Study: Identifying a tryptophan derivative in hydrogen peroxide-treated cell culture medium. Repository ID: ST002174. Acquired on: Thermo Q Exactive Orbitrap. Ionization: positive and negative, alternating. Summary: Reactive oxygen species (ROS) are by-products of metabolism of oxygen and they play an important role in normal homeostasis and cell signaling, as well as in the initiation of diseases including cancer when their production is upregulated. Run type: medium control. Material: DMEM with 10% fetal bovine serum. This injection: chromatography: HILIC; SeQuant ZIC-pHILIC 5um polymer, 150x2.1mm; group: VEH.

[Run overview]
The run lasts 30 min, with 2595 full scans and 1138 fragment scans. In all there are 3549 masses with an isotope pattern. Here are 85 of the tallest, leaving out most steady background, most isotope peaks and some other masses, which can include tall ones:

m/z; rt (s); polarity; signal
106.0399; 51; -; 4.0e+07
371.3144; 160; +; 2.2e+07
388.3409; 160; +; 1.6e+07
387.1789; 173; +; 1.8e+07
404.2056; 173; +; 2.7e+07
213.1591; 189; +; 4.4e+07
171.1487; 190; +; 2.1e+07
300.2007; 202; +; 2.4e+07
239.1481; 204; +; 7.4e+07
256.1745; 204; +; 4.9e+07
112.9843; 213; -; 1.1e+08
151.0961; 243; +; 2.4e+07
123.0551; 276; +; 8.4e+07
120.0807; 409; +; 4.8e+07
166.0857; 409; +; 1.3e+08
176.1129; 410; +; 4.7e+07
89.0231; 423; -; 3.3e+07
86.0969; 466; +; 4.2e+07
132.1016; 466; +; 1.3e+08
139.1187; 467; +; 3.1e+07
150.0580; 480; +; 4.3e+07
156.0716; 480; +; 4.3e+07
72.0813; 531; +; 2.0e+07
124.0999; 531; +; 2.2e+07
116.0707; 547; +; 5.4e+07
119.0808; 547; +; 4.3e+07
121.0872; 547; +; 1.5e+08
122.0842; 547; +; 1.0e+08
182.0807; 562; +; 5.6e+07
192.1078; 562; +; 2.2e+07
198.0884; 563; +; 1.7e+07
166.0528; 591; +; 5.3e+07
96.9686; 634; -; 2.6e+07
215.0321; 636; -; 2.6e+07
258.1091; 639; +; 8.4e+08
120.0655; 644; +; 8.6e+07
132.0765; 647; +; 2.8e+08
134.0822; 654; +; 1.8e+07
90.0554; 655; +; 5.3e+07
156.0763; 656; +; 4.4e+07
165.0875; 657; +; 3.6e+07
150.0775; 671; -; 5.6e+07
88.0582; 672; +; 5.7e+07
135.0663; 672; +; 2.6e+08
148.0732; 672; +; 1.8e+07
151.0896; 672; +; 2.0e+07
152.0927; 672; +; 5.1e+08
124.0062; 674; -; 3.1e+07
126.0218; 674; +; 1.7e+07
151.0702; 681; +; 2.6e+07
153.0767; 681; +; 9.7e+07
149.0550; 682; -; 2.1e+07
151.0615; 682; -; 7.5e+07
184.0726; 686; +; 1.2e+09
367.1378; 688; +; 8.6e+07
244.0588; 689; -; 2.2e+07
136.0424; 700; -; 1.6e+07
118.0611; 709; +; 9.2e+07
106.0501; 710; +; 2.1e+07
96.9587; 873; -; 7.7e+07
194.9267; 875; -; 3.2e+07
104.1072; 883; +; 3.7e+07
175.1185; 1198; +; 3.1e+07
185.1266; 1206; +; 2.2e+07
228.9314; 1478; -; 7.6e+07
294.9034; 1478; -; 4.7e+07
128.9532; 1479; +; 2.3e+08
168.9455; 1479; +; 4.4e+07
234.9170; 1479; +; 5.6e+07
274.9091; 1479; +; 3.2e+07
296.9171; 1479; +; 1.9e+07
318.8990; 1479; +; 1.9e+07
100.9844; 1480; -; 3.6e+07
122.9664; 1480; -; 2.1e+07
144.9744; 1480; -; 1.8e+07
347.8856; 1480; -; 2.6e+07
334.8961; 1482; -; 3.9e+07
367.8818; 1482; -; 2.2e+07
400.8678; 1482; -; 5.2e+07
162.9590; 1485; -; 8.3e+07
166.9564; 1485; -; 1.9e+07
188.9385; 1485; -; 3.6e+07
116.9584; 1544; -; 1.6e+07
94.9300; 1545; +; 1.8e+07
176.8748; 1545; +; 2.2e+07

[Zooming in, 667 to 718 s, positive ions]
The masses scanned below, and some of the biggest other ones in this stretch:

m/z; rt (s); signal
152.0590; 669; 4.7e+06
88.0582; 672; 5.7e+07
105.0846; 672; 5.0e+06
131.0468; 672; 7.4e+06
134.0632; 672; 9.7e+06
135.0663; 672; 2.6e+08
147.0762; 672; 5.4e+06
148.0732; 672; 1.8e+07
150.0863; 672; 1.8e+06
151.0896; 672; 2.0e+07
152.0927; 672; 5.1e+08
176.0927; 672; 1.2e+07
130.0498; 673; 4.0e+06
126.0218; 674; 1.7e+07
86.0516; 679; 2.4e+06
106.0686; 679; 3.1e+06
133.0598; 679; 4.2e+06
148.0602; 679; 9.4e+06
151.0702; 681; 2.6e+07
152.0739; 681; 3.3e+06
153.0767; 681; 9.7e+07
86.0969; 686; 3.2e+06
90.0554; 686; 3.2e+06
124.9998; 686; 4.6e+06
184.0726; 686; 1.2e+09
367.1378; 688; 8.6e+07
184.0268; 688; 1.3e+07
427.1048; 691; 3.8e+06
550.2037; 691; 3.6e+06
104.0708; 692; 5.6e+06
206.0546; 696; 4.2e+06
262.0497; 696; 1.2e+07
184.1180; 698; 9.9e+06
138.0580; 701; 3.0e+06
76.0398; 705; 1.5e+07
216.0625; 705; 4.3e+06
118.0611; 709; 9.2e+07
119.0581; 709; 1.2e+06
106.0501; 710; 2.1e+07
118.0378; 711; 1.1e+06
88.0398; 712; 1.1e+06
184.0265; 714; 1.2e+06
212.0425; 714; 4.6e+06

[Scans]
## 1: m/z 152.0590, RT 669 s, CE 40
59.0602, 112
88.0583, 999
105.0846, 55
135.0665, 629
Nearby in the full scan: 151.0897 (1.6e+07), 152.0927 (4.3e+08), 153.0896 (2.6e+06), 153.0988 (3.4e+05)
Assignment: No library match. Formula: undetermined. The spectrum may be mixed.

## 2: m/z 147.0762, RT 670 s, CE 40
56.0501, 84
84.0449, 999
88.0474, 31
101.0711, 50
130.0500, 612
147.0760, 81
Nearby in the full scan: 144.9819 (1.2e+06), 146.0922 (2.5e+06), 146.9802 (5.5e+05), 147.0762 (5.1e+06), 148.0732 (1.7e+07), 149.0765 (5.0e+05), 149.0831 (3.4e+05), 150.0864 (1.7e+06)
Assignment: Glutamine, NC(=O)CCC(N)C(=O)O; C5H10N2O3, [M+H]+. No standard was run. (p = 0.91). Likely class: Carboxylic acids and derivatives.
Ranked candidates for C5H10N2O3 [M+H]+: 91% Glutamine, NC(=O)CCC(N)C(=O)O; 9% other
Assigned peaks: m/z 147.0760 precursor; m/z 130.0500 C5H8NO3+; m/z 101.0711 C4H9N2O+; m/z 84.0449 C4H6NO+; m/z 56.0501 C3H6N+

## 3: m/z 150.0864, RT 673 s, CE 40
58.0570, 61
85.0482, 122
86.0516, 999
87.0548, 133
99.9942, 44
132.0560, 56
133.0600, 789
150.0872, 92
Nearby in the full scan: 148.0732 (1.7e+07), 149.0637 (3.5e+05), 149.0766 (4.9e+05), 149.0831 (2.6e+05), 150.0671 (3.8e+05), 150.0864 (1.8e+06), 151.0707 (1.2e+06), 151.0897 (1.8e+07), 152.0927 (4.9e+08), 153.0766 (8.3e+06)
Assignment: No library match. Formula: undetermined. Mass differences fit NH3 to 133.0600.

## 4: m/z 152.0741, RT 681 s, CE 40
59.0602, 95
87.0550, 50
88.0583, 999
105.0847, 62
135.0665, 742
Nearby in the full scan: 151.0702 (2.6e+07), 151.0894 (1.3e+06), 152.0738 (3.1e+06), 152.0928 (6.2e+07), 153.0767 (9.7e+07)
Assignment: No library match. Formula: undetermined. Mass differences fit CH2O2 + H2O to 88.0583. The spectrum may be mixed.

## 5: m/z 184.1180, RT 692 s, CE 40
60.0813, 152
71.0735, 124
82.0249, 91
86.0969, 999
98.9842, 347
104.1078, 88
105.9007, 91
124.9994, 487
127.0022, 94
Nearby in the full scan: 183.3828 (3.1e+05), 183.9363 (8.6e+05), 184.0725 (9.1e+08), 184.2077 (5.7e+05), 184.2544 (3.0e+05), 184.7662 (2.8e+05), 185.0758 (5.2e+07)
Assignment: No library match. Formula: undetermined. The spectrum may be mixed.

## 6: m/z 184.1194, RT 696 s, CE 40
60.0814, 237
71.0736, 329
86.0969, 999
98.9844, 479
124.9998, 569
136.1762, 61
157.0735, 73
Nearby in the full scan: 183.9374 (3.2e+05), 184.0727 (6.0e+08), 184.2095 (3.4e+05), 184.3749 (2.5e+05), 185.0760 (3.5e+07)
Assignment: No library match. Formula: undetermined. The spectrum may be mixed.

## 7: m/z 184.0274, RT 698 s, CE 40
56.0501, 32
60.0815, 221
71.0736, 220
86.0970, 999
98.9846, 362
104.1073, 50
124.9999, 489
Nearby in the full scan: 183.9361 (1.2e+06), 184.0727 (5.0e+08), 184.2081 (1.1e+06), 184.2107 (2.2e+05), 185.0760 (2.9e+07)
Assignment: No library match. Formula: undetermined. The spectrum may be mixed.

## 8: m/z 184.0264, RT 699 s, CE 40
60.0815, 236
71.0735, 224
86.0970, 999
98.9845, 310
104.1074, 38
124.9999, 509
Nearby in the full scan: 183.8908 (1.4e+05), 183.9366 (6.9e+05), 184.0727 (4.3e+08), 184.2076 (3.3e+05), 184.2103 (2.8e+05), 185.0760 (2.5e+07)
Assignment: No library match. Formula: undetermined. The spectrum may be mixed.

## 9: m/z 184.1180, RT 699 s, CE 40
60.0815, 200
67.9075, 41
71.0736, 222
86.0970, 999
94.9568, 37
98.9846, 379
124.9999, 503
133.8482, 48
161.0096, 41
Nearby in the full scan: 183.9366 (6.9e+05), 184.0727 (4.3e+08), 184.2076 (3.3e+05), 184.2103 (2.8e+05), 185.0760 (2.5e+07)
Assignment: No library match. Formula: undetermined. The spectrum may be mixed.

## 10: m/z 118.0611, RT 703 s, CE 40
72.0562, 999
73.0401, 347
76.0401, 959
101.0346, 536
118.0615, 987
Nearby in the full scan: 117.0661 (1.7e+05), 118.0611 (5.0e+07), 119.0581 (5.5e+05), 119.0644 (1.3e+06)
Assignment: Likely formula C3H7N3O2 ([M+H]+, ion C3H8N3O2+). (p = 0.99). Likely class: Carboxylic acids and derivatives.
Assigned peaks: m/z 118.0615 precursor; m/z 101.0346 C3H5N2O2+; m/z 76.0401 C2H6NO2+; m/z 73.0401 C2H5N2O+

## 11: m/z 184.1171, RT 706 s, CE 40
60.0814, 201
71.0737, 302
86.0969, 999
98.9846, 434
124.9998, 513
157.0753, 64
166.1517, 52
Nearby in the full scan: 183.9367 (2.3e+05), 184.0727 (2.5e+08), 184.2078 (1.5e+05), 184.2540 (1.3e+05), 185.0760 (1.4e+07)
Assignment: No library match. Formula: undetermined. The spectrum may be mixed.

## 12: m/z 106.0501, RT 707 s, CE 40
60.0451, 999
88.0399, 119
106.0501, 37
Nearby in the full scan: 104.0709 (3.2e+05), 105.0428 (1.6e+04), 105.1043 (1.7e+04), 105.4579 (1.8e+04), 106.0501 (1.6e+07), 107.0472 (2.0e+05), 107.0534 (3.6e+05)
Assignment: SERINE, NC(CO)C(=O)O; C3H7NO3, [M+H]+. No standard was run. (p = 0.92). Likely class: Carboxylic acids and derivatives.
Ranked candidates for C3H7NO3 [M+H]+: 92% SERINE, NC(CO)C(=O)O; 8% other
Assigned peaks: m/z 106.0501 precursor; m/z 88.0399 C3H6NO2+; m/z 60.0451 C2H6NO+

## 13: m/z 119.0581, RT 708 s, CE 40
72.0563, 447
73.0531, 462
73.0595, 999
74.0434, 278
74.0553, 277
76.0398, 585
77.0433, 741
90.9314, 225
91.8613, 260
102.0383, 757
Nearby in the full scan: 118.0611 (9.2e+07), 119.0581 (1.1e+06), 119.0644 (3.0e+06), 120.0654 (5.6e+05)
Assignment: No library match. Formula: undetermined. Mass differences fit CH2O2 to 73.0531. The spectrum may be mixed.

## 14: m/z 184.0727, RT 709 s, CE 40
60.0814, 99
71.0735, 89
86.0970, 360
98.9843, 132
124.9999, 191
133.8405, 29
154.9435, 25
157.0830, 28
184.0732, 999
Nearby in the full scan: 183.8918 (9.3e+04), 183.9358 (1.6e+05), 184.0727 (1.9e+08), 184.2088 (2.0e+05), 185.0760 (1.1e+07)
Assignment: Ion formula C5H15NO4P+; adduct and structure open. (p = 1.00).
Assigned peaks: m/z 184.0732 precursor; m/z 124.9999 C2H6O4P+; m/z 98.9843 H4O4P+; m/z 86.0970 C5H12N+; m/z 60.0814 C3H10N+

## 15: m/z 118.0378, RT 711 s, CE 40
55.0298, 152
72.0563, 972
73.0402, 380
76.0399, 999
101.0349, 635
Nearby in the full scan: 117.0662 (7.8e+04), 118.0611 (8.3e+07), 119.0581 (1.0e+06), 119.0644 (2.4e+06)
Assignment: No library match. Formula: undetermined. The spectrum may be mixed.

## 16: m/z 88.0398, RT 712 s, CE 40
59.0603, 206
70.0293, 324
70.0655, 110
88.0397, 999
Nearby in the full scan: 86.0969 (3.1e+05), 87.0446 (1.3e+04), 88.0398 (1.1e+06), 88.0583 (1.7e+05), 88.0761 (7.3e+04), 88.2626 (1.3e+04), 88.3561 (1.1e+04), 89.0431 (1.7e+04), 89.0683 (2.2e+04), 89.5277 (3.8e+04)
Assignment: Appears at about the same time as scan 12, whose fragments include this mass, so it may be a piece broken off in the ion source. From this scan alone: Ion formula C3H6NO2+; adduct and structure open. (p = 0.92).
Assigned peaks: m/z 88.0397 precursor; m/z 70.0293 C3H4NO+

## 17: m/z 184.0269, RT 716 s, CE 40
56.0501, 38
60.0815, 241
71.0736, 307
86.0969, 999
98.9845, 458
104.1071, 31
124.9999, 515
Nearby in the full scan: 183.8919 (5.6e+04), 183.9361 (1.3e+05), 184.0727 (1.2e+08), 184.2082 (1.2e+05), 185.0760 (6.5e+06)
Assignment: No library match. Formula: undetermined. The spectrum may be mixed.

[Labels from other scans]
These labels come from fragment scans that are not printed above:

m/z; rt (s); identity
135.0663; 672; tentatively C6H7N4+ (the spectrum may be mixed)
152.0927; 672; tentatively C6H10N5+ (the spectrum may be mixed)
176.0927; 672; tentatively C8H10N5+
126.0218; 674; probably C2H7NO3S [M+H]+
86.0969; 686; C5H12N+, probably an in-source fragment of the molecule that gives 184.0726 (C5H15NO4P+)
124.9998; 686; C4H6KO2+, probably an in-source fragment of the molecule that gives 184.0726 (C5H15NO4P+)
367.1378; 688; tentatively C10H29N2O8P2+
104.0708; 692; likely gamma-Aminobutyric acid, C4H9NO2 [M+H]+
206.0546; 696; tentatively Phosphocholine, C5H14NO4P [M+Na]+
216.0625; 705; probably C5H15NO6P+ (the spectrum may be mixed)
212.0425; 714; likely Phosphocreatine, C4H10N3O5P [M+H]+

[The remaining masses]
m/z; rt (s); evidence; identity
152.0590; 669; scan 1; unassigned
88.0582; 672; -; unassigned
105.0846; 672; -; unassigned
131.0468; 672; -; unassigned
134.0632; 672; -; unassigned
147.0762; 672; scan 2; Glutamine, C5H10N2O3 [M+H]+
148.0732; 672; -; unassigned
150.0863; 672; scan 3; unassigned
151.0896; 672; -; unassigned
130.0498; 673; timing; probably [M+H-NH3]+ of the molecule that gives 147.0762 (Glutamine)
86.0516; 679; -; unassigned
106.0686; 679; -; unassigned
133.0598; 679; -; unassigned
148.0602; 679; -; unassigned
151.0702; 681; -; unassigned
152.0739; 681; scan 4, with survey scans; probably an isotope peak of 151.0702
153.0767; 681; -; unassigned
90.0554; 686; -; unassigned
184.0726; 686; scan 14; C5H15NO4P+
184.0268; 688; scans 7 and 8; unassigned
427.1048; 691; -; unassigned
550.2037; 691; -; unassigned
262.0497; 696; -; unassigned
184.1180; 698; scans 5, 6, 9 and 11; unassigned
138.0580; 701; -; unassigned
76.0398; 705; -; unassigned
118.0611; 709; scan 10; probably C3H7N3O2 [M+H]+
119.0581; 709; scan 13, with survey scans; probably an isotope peak of 118.0611
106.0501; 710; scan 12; SERINE, C3H7NO3 [M+H]+
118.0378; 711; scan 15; unassigned
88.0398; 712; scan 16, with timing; C3H6NO2+, probably an in-source fragment of the molecule that gives 106.0501 (SERINE)
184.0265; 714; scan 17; unassigned

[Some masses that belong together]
- At 672 s, 2 masses probably come from one molecule, Glutamine (C5H10N2O3): 147.0762 [M+H]+ and 130.0498 [M+H-NH3]+.
- At 710 s, 2 masses probably come from one molecule, SERINE (C3H7NO3): 106.0501 [M+H]+ and 88.0398 fragment.